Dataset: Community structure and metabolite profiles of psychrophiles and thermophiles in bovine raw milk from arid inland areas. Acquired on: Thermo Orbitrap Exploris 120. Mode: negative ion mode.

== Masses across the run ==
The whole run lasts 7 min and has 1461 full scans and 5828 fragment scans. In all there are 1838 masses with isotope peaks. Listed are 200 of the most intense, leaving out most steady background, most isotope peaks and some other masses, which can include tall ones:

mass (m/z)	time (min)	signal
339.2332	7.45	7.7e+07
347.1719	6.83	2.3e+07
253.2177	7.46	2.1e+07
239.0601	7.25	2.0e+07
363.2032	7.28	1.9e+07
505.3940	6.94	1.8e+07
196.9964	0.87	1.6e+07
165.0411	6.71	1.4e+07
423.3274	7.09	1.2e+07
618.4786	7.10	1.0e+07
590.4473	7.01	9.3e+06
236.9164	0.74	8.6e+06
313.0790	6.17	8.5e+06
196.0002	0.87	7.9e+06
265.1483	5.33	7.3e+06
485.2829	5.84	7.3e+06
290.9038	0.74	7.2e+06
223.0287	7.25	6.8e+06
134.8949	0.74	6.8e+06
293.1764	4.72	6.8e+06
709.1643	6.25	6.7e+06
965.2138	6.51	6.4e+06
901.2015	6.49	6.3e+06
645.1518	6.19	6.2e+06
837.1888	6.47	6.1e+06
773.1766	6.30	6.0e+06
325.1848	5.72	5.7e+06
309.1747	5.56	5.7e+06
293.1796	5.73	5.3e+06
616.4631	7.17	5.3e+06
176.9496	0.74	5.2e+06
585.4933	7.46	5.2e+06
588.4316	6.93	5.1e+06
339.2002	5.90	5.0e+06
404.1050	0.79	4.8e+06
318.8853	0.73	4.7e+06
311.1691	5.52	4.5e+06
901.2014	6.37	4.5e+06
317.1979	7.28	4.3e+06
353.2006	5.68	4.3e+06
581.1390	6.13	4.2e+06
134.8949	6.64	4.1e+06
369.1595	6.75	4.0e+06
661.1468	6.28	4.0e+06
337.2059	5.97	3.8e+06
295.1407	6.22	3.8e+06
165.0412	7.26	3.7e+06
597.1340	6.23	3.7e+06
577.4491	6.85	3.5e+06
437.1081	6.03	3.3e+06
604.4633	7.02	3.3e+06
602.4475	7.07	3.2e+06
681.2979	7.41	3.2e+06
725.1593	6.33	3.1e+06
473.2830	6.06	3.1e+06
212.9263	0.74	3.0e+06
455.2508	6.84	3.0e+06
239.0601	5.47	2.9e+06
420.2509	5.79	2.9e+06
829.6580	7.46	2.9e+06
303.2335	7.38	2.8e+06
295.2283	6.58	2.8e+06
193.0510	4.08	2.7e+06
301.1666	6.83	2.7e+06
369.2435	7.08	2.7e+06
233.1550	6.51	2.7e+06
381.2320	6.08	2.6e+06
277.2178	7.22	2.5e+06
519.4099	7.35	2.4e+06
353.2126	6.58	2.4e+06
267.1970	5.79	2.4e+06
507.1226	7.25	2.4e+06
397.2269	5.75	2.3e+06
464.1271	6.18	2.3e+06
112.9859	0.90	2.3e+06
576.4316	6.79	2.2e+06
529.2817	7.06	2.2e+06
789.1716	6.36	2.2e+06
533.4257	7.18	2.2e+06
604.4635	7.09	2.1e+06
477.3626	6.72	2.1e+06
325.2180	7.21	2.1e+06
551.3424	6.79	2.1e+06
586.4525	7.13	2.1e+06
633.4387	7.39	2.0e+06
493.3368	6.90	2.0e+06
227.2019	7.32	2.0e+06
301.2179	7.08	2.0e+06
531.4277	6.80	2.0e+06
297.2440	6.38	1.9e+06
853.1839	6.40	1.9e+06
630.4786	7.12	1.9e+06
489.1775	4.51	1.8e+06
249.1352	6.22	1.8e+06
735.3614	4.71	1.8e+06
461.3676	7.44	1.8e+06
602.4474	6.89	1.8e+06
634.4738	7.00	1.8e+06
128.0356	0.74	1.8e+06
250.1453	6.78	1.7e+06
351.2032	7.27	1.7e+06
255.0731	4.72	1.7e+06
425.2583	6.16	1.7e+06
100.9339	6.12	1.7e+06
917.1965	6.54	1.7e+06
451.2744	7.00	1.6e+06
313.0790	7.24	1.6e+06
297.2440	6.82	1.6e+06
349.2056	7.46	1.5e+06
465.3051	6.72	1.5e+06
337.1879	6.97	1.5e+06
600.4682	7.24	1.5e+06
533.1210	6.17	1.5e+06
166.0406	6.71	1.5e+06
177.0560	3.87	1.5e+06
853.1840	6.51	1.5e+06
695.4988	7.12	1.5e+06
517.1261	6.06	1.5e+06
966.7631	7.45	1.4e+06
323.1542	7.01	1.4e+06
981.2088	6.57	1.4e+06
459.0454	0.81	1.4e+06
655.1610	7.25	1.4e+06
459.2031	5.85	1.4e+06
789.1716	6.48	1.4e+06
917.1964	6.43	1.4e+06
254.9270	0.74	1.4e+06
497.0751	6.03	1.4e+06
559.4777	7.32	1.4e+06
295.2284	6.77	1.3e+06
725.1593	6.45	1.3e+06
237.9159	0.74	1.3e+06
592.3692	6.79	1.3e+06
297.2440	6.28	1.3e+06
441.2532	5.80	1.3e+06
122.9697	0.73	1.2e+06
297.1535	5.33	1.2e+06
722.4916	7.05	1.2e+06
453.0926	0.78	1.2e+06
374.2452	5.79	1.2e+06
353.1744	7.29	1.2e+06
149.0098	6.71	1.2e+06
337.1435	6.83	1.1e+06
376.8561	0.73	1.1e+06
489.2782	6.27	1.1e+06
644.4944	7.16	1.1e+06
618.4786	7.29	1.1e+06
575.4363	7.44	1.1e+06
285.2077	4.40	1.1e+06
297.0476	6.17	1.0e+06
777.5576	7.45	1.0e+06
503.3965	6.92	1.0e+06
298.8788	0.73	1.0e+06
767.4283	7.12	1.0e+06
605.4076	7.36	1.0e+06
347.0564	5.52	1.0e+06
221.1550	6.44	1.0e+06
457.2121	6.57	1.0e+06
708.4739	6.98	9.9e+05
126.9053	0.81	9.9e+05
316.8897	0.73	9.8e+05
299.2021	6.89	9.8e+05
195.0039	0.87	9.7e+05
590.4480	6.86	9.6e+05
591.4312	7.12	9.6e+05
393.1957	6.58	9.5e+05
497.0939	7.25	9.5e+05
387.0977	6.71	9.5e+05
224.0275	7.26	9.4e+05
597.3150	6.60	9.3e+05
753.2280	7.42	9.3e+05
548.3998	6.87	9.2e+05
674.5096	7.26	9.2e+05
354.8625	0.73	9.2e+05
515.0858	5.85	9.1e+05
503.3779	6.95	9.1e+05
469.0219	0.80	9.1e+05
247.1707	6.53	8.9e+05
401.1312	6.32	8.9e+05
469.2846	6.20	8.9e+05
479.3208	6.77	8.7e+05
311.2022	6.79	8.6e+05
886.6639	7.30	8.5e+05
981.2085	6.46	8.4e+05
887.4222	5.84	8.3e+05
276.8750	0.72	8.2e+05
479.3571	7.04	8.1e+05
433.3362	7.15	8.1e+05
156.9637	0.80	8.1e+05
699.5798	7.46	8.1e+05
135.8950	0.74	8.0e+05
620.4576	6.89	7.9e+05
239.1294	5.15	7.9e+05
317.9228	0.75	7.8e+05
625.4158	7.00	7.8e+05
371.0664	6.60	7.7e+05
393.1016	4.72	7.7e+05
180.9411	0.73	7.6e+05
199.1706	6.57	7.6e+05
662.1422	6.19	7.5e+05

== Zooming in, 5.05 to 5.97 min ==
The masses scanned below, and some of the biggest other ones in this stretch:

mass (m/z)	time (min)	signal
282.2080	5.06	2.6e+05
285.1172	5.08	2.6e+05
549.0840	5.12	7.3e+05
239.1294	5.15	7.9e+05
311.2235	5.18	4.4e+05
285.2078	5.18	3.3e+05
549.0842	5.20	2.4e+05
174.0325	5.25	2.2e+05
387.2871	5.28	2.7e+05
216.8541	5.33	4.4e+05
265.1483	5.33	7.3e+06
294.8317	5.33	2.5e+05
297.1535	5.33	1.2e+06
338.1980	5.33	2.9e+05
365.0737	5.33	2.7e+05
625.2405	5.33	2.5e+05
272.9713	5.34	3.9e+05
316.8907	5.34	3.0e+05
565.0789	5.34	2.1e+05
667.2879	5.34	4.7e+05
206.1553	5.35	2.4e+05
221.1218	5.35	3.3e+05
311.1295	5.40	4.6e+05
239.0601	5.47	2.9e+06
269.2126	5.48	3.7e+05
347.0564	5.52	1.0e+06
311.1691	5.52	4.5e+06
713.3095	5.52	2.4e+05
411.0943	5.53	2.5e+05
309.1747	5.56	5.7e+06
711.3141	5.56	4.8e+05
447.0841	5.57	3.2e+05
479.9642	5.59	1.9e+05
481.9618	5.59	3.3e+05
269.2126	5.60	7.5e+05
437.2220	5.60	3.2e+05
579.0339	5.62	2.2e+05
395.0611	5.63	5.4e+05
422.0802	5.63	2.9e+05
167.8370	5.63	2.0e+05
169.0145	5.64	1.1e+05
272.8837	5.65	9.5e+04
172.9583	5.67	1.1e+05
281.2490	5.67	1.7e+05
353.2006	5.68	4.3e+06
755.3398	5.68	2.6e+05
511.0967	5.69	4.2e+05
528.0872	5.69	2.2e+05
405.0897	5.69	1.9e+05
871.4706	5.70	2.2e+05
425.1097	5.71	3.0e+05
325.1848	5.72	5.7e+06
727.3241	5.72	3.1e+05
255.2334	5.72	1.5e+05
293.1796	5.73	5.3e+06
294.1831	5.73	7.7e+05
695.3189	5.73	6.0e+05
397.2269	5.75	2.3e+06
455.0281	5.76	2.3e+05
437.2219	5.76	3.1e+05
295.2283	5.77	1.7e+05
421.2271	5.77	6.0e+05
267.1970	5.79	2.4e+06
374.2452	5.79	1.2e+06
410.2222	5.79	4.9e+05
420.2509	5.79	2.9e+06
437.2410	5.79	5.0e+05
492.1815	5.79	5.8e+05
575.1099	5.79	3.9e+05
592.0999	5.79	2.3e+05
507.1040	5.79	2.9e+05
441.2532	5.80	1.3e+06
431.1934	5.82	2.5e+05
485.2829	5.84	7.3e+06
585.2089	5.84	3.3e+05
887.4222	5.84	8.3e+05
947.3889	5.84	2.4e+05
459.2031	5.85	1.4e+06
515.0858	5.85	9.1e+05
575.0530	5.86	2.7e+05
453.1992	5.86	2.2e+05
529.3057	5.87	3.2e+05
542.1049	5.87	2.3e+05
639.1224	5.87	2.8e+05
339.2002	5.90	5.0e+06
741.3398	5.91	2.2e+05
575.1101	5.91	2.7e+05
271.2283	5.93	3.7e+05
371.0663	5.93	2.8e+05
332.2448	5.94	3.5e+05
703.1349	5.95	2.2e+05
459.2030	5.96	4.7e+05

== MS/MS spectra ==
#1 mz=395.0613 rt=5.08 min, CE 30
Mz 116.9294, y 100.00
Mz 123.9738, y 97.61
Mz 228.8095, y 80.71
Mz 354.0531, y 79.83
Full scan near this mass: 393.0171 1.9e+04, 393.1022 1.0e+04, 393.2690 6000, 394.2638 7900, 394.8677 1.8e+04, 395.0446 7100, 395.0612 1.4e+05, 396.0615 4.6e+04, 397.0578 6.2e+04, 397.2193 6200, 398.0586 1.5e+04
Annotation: Reads as inorganic or metal-containing ion. Confidence 0.65.

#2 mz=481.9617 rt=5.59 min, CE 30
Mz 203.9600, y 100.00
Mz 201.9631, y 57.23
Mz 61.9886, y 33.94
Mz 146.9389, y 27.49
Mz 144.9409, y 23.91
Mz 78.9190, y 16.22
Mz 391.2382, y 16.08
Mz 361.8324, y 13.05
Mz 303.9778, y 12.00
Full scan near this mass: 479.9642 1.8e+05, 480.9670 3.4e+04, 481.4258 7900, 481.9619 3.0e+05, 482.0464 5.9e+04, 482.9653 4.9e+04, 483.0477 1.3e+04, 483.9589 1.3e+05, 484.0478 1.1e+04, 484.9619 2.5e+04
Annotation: Tentative composition C18H13BrCl2N5O2-. What was isolated is the M+2 isotope of that ion.

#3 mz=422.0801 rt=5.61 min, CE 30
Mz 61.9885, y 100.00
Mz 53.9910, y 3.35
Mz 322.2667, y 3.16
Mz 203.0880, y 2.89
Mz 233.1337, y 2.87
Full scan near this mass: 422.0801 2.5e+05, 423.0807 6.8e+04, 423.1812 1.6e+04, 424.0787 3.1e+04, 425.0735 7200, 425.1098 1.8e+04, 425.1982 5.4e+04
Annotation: Ranked ion formulas (unconfirmed): C22H17NO6P-, score 0.16.

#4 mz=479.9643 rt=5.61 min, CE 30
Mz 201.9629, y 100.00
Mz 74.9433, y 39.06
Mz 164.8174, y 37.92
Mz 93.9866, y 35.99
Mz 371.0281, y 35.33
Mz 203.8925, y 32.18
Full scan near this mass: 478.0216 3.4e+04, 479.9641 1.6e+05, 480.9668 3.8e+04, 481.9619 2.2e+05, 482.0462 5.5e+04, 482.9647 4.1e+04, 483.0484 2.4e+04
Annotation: Tentatively chlorantraniliprole, CNC(=O)c1cc(Cl)cc(C)c1NC(=O)c1cc(Br)nn1-c1ncccc1Cl (C18H14BrCl2N5O2, [M-H]-). Much of the strong signal is not assigned to this ion.

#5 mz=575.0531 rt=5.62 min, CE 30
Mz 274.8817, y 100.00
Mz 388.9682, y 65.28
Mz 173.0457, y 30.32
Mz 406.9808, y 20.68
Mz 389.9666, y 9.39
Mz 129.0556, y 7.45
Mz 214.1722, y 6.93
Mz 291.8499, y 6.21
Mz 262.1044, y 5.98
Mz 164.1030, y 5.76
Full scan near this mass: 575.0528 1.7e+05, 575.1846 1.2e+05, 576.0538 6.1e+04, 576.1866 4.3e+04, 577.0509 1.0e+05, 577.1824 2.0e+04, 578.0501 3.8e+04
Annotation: Reads as inorganic or metal-containing ion. Confidence 0.80.

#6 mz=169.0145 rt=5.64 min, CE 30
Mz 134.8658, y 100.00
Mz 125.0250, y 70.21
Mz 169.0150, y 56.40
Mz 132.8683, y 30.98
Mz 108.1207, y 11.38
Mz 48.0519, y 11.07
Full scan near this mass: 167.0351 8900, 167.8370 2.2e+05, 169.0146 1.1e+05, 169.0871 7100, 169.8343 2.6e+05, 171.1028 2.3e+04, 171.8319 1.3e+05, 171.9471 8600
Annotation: Tentatively Gallic acid, O=C(O)c1cc(O)c(O)c(O)c1 (C7H6O5, [M-H]-). Much of the strong signal is not assigned to this ion.

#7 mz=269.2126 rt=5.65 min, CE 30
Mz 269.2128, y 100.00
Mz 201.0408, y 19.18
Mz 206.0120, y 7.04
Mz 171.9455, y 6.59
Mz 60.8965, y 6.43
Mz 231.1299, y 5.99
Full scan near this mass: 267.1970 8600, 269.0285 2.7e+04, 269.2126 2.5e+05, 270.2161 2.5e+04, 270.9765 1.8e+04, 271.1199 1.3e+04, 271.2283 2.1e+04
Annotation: Composition C16H29O3-; not identified further. A better scan would help confirm this.

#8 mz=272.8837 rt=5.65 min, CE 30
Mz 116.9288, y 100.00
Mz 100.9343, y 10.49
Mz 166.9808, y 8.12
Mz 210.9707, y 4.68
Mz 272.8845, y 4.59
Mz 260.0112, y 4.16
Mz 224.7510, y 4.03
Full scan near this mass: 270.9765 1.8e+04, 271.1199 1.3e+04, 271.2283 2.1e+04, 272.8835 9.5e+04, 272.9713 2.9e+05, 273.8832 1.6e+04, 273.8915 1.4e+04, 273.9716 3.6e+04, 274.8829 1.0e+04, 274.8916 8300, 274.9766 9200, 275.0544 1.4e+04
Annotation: Reads as inorganic or metal-containing ion. Confidence 0.65. The spectrum may be mixed.

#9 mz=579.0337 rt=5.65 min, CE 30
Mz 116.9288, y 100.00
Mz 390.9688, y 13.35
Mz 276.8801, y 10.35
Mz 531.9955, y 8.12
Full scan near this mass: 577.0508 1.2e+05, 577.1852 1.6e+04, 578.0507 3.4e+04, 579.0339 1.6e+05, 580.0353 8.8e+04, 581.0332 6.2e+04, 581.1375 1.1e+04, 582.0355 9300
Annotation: Reads as inorganic or metal-containing ion. Confidence 0.80.

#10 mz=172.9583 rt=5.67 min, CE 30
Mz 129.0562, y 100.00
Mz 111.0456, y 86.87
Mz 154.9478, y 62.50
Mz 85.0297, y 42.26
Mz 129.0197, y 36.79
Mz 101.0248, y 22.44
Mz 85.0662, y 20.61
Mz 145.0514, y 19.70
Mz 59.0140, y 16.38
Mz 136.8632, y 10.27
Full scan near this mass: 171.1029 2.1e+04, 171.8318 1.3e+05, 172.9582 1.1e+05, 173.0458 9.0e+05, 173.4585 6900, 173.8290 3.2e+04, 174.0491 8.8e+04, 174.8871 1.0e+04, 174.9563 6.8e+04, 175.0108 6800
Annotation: Mass differences fit H2O to 154.9478. The spectrum may be mixed.

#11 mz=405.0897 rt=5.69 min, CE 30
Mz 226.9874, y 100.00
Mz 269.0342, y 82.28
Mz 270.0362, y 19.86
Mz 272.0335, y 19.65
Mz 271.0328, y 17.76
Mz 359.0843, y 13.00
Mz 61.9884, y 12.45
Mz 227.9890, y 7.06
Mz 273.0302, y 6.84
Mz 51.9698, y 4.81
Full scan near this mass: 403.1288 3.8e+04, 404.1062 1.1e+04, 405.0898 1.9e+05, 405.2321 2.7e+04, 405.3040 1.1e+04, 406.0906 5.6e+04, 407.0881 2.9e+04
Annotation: Ranked ion formulas (unconfirmed): C16H22ClN2O6S-, score 0.13. Mass differences fit CH2O2 to 359.0843.

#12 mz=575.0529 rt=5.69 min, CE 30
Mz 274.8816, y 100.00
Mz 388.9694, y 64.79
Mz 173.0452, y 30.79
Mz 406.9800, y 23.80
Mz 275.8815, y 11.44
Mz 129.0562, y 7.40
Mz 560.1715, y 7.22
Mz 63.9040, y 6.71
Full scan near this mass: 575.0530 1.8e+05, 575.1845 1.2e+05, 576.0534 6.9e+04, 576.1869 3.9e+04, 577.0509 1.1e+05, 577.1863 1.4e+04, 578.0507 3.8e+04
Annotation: Reads as inorganic or metal-containing ion. Confidence 0.80.

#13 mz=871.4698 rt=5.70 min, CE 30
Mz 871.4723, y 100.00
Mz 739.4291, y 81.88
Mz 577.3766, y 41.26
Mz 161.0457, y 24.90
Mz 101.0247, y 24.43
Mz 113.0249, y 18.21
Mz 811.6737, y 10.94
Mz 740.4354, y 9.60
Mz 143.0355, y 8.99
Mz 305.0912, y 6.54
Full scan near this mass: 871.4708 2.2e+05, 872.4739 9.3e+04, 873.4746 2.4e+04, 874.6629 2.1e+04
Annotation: C44H71O17-; most likely C44H72O17 as [M-H]-. No structure assigned. Confidence 0.99. Class: Steroids and steroid derivatives.
Candidates for C44H72O17 [M-H]-, with the chance of each:
0.20 CC1CCC2(OC1)OC1CC3C4CCC5CC(OC6OC(CO)C(O)C(OC7OCC(O)C(O)C7O)C6OC6OC(CO)C(O)C(O)C6O)CCC5(C)C4CCC3(C)C1C2C
0.04 CC1CCC2(OC1)OC1CC3C4CCC5CC(OC6OC(CO)C(O)C(O)C6OC6OC(CO)C(O)C(OC7OCC(O)C(O)C7O)C6O)CCC5(C)C4CCC3(C)C1C2C (in silico)
0.03 CC1CCC2(OC1)OC1CC3C4CCC5CC(OC6OC(CO)C(OC7OCC(O)C(O)C7O)C(O)C6OC6OC(CO)C(O)C(O)C6O)CCC5(C)C4CCC3(C)C1C2C
0.73 other
Peaks:
101.0247 C4H5O3-
113.0249 C5H5O3-
143.0355 C6H7O4-
161.0457 C6H9O5-
577.3766 C33H53O8-
739.4291 C39H63O13-
871.4723 precursor

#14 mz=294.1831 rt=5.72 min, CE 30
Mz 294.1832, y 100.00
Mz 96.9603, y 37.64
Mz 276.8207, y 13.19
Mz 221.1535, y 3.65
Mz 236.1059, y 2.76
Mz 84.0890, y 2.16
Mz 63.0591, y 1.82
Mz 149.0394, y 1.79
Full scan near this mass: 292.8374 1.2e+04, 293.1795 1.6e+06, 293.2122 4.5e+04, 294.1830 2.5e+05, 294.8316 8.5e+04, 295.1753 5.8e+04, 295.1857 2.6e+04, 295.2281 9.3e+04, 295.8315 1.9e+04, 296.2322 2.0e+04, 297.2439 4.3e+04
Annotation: [M-H]- of C14H30O4S; a weak lead is Myristyl sulfate, CCCCCCCCCCCCCCOS(=O)(=O)O or something close to it. Confidence 0.63. Class: Organic sulfuric acids and derivatives. What was isolated is the M+1 isotope of that ion.

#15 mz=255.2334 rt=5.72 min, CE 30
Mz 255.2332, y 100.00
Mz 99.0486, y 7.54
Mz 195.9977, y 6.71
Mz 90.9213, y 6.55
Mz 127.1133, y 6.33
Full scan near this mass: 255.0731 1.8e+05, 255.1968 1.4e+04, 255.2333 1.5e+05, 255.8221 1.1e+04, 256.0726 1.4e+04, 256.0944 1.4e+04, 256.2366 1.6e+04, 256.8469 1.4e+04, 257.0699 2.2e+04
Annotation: Composition C16H31O2-; not identified further. May be an in-source fragment. The spectrum may be mixed.

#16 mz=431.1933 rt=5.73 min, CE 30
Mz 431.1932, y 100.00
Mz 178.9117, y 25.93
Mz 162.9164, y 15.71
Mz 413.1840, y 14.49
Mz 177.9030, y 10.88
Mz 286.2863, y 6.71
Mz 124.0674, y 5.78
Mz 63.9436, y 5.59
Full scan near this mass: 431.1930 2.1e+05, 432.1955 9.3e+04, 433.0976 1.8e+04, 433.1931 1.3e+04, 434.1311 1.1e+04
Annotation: Tentative composition C20H31O10-. A better scan would help confirm this.

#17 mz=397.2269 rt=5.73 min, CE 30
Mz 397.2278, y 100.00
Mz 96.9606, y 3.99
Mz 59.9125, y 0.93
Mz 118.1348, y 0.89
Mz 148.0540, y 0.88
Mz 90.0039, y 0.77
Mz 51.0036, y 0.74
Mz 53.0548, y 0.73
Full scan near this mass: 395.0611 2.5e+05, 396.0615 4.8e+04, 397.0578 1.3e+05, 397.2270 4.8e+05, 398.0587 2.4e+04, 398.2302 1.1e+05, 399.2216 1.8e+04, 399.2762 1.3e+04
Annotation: Tentative composition C18H37O7S-. A better scan would help confirm this. Confidence 0.89.
Peaks:
96.9606 HO4S-
148.0540 C9H8O2-•
397.2278 precursor

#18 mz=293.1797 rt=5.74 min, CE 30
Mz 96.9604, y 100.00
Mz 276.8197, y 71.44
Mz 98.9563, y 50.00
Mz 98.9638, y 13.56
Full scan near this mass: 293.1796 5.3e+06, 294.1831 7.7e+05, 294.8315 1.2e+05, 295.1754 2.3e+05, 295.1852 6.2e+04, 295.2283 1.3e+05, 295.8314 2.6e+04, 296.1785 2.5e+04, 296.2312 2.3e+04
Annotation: C14H29O4S-; most likely C14H30O4S as [M-H]-. No structure assigned. Much of the strong signal is not assigned to this ion.

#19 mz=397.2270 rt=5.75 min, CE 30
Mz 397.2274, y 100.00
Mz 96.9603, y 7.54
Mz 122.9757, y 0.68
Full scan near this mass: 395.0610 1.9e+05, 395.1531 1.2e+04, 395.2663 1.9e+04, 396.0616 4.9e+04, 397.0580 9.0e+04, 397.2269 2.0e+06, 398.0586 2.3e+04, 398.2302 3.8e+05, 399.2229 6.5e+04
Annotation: [M-H]- of C18H38O7S; a weak lead is 2-[2-(2-dodecoxyethoxy)ethoxy]ethyl hydrogen sulfate, CCCCCCCCCCCCOCCOCCOCCOS(=O)(=O)O or something close to it. Confidence 0.54. Class: Organic sulfuric acids and derivatives.
Peaks:
96.9603 HO4S-
122.9757 C2H3O4S-
397.2274 precursor

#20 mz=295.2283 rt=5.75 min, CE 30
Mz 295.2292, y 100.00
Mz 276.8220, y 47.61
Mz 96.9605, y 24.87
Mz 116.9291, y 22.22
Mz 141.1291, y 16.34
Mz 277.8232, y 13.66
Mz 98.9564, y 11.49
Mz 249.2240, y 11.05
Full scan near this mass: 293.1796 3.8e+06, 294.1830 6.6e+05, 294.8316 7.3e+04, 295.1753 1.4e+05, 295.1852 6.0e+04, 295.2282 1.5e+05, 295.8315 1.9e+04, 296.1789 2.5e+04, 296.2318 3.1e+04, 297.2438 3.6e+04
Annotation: Tentative composition C18H31O3-. The spectrum may be mixed.

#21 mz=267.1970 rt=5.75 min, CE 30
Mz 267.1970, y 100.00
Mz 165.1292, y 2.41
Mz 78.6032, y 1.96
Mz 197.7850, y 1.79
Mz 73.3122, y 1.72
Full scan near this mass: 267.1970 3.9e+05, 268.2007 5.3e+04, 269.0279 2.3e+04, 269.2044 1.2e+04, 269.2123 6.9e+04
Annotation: Composition C16H27O3-; not identified further. A better scan would help confirm this.

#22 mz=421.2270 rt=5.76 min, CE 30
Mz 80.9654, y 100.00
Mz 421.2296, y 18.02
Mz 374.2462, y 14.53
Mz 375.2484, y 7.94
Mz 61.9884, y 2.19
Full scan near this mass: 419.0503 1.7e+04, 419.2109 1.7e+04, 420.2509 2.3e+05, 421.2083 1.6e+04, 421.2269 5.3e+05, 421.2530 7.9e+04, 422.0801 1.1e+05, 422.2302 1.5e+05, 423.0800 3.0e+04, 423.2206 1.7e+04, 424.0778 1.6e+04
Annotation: C20H37O7S-; most likely C20H38O7S as [M-H]-. No structure assigned. Confidence 0.99. Class: Fatty Acyls.
Peaks:
80.9654 HO3S-
421.2296 precursor

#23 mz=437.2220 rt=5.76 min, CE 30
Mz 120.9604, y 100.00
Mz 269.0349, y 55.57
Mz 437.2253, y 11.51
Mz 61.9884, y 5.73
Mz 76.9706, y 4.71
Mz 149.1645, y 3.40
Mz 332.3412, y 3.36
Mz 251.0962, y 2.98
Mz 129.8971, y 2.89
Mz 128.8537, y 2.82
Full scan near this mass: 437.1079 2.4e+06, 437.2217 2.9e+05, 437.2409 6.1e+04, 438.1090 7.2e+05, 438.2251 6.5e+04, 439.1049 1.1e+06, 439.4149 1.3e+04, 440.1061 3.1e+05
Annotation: Ranked ion formulas (unconfirmed): C20H37O8S-, score 0.30. The spectrum may be mixed.

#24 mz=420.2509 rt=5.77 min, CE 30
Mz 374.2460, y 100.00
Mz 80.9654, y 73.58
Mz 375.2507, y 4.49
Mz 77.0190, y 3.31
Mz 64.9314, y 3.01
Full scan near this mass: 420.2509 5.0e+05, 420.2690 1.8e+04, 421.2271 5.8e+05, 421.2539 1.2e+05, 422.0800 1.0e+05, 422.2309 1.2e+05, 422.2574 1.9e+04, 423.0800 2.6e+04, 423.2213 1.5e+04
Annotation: Composition C22H34N3O5-; not identified further. A better scan would help confirm this. Confidence 0.96.
Peaks:
374.2460 C21H32N3O3- (CH2O2 lost)

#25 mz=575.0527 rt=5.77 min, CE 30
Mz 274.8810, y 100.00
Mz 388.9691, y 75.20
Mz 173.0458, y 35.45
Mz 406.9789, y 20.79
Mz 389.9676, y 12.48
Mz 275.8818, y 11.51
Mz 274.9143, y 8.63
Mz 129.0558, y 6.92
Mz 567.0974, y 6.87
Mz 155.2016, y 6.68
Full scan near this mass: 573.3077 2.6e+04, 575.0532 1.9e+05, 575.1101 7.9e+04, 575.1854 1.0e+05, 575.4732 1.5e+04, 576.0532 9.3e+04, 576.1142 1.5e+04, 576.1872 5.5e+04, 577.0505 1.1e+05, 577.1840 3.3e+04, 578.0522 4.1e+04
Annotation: Reads as inorganic or metal-containing ion. Confidence 0.80. The spectrum may be mixed.

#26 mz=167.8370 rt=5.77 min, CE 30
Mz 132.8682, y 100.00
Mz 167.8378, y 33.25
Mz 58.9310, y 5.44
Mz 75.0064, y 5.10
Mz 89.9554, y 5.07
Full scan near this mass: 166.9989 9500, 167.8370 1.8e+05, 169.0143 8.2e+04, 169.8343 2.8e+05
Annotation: Reads as inorganic or metal-containing ion. Confidence 0.65.

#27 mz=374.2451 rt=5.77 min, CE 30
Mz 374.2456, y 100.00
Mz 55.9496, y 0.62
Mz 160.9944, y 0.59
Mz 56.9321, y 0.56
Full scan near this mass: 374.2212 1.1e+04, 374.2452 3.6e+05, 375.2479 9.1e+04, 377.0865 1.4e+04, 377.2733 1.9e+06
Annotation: Elutes with scan 24, and the two masses fit one molecule, C21H33N3O3, as [M+HCOO]- there and [M-H]- here. So this ion is probably C21H32N3O3-.

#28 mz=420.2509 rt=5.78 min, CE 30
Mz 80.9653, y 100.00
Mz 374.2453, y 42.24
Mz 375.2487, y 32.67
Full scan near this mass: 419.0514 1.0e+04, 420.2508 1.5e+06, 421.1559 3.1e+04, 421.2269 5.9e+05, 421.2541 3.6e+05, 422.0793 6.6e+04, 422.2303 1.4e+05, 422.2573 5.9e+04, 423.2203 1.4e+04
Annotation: Composition C22H34N3O5-; not identified further. A better scan would help confirm this. Much of the strong signal is not assigned to this ion.

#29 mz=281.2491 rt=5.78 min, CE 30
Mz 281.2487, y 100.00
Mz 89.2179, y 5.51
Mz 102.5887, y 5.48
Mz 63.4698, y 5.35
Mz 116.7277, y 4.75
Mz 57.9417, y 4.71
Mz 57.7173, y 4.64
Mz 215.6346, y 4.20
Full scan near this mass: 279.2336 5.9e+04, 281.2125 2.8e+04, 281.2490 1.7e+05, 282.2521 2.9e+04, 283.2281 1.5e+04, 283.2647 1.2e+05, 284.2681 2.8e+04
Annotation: Tentative composition C18H33O2-. A better scan would help confirm this.

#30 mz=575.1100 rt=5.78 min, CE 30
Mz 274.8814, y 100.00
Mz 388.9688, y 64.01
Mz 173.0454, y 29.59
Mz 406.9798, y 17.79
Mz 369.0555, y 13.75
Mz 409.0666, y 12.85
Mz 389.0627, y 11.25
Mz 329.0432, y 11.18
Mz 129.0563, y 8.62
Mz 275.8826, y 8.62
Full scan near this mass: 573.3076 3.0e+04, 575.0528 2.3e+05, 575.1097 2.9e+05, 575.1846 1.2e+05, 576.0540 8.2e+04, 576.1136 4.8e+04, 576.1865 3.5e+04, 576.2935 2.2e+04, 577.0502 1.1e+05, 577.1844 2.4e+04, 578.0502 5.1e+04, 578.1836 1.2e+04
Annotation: Reads as inorganic or metal-containing ion. Confidence 0.80. The spectrum may be mixed.

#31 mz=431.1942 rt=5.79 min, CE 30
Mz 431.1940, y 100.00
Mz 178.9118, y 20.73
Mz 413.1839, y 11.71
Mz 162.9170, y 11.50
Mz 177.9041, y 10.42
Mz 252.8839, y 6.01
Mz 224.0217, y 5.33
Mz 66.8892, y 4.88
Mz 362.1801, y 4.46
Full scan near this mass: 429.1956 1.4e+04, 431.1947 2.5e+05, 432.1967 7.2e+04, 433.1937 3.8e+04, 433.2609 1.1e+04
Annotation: Tentative composition C20H31O10-. A better scan would help confirm this.

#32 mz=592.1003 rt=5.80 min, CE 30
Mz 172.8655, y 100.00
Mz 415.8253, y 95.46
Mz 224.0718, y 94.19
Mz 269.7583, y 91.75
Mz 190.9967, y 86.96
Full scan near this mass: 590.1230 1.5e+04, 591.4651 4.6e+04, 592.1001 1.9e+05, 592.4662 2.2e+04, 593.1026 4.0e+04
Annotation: Reads as inorganic or metal-containing ion. Confidence 0.65.

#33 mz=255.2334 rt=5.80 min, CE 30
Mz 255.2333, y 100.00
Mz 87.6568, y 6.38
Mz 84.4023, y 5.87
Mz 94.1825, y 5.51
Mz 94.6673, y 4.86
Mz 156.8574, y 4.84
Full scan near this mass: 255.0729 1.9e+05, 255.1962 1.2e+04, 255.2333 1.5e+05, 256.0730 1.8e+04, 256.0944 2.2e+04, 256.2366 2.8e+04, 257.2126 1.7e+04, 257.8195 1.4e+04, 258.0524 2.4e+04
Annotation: Composition C16H31O2-; not identified further. A better scan would help confirm this. The spectrum may be mixed.

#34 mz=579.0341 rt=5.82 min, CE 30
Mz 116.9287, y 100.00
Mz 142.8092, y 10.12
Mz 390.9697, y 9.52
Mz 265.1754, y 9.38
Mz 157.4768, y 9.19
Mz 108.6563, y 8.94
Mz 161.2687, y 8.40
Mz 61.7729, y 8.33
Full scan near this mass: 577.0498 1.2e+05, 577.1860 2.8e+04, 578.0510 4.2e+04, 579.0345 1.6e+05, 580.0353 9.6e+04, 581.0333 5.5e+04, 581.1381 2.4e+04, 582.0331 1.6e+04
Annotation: Tentative composition C27H16O13P-. Much of the strong signal is not assigned to this ion.

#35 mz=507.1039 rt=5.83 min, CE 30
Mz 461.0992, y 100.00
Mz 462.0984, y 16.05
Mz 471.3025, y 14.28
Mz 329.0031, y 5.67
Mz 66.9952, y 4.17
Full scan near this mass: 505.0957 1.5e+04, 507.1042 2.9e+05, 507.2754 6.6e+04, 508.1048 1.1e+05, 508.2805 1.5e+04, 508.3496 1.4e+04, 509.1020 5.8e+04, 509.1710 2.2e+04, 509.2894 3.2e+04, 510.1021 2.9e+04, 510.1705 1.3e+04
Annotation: Ranked ion formulas (unconfirmed): C26H18ClF2N4O3-, score 0.14. Mass differences fit CH2O2 to 461.0992.

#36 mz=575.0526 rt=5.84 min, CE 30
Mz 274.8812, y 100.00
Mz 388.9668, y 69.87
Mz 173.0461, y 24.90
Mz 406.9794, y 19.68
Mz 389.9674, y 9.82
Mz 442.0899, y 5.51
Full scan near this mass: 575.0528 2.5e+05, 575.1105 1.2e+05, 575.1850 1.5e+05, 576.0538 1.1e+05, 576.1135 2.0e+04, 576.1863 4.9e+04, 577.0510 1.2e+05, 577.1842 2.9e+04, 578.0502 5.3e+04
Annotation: Reads as inorganic or metal-containing ion. Confidence 0.80. The spectrum may be mixed.

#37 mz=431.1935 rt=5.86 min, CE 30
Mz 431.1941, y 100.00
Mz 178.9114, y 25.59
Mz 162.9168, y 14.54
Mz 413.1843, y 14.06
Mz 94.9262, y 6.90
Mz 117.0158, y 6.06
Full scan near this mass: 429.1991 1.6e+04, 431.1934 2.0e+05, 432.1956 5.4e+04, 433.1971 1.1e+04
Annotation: Tentative composition C20H31O10-.

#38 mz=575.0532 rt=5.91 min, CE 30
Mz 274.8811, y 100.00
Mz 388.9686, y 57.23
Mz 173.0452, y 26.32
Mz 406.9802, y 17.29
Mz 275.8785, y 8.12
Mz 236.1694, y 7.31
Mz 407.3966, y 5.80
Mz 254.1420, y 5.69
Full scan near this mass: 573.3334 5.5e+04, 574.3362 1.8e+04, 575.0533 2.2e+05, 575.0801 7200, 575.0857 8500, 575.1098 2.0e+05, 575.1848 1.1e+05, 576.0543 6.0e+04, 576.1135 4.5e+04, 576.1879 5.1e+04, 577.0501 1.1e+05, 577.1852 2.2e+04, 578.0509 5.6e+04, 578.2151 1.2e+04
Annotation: Reads as inorganic or metal-containing ion. Confidence 0.80. The spectrum may be mixed.

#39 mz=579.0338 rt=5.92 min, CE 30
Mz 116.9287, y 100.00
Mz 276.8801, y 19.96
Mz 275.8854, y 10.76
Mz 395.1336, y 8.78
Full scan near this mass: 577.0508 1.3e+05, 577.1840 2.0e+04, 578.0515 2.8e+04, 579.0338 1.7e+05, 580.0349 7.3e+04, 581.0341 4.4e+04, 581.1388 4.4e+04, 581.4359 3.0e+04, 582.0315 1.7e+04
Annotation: Reads as inorganic or metal-containing ion. A better scan would help confirm this. Confidence 0.78.

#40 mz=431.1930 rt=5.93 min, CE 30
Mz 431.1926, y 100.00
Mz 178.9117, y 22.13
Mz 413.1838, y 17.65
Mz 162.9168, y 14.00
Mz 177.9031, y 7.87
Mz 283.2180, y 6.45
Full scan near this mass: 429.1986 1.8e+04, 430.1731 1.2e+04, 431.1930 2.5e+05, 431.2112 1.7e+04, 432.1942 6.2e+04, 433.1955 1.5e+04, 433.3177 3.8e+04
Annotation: Tentative composition C20H31O10-. A better scan would help confirm this.

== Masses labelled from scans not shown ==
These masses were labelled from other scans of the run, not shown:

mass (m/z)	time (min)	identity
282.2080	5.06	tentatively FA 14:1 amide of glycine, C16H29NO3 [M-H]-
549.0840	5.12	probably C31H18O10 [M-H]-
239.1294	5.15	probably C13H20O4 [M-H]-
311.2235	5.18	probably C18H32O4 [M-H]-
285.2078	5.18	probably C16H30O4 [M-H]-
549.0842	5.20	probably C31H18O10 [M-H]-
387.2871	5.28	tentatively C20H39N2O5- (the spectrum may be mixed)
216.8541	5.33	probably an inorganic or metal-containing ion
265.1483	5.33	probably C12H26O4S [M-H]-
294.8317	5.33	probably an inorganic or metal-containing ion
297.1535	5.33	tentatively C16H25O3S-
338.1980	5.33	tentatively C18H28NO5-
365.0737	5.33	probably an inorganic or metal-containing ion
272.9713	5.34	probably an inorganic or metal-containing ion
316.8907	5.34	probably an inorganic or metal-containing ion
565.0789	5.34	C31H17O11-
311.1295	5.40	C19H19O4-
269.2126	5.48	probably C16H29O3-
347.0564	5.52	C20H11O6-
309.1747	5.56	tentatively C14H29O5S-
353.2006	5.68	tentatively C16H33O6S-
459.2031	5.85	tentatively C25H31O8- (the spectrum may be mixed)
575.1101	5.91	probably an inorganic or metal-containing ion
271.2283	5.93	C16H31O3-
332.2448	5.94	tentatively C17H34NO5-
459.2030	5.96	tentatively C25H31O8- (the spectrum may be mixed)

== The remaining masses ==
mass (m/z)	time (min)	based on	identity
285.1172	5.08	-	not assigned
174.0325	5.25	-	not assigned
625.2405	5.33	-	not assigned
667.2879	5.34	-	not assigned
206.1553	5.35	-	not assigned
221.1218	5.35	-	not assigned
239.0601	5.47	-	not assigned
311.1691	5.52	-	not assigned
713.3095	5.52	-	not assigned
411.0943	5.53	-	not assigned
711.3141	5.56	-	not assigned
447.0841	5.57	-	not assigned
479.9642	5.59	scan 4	tentatively chlorantraniliprole, C18H14BrCl2N5O2 [M-H]- (the spectrum may be mixed)
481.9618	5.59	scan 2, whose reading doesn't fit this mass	not assigned
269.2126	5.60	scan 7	probably C16H29O3-
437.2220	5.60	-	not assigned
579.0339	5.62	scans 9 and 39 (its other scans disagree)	probably an inorganic or metal-containing ion
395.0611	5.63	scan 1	probably an inorganic or metal-containing ion
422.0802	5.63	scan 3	not assigned
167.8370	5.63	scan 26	probably an inorganic or metal-containing ion
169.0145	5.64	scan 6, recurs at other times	tentatively Gallic acid, C7H6O5 [M-H]- (the spectrum may be mixed) (perhaps background, or a peak's tail)
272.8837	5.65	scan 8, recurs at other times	probably an inorganic or metal-containing ion (perhaps background, or a peak's tail)
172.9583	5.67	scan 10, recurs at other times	not assigned (perhaps background, or a peak's tail)
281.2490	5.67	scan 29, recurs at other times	tentatively C18H33O2- (perhaps background, or a peak's tail)
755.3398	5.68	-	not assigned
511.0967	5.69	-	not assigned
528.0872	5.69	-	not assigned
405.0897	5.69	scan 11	not assigned
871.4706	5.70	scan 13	probably C44H72O17 [M-H]-
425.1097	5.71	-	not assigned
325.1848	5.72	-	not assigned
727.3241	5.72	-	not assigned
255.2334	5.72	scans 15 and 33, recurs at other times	probably C16H31O2- (the spectrum may be mixed) (perhaps background, or a peak's tail)
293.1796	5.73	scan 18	probably C14H30O4S [M-H]- (the spectrum may be mixed)
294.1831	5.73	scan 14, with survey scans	probably an isotope peak of 293.1796
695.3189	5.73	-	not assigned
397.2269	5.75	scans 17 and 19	tentatively 2-[2-(2-dodecoxyethoxy)ethoxy]ethyl hydrogen sulfate or an isomer, C18H38O7S [M-H]-, usually a lab contaminant
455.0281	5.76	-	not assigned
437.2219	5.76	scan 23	not assigned
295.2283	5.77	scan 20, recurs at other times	tentatively C18H31O3- (the spectrum may be mixed) (perhaps background, or a peak's tail)
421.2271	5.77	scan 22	probably C20H38O7S [M-H]-
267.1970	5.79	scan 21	probably C16H27O3-
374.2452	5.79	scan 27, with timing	probably [M-H]- of the molecule that gives 420.2509 (C21H33N3O3)
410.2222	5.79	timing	probably [M+Cl]- of the molecule that gives 420.2509 (C21H33N3O3)
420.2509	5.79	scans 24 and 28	probably C22H34N3O5-, which with 374.2452, 410.2222 and 437.2410 fits [M+HCOO]- of C21H33N3O3
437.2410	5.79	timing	probably [M+NO3]- of the molecule that gives 420.2509 (C21H33N3O3)
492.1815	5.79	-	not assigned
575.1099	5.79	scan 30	probably an inorganic or metal-containing ion
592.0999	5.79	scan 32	probably an inorganic or metal-containing ion
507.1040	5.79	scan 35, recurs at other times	not assigned (perhaps background, or a peak's tail)
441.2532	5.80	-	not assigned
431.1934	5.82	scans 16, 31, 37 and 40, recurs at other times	tentatively C20H31O10- (perhaps background, or a peak's tail)
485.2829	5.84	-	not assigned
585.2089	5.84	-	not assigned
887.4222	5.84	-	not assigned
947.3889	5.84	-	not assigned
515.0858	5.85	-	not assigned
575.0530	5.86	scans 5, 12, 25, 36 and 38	probably an inorganic or metal-containing ion
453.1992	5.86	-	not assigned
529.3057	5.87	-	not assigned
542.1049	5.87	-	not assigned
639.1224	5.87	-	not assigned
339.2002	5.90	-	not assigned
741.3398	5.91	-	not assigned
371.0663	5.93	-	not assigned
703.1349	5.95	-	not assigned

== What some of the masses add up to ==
- At 5.79 min, 4 masses probably come from one molecule, C21H33N3O3: 420.2509 [M+HCOO]-, 374.2452 [M-H]-, 410.2222 [M+Cl]- and 437.2410 [M+NO3]-.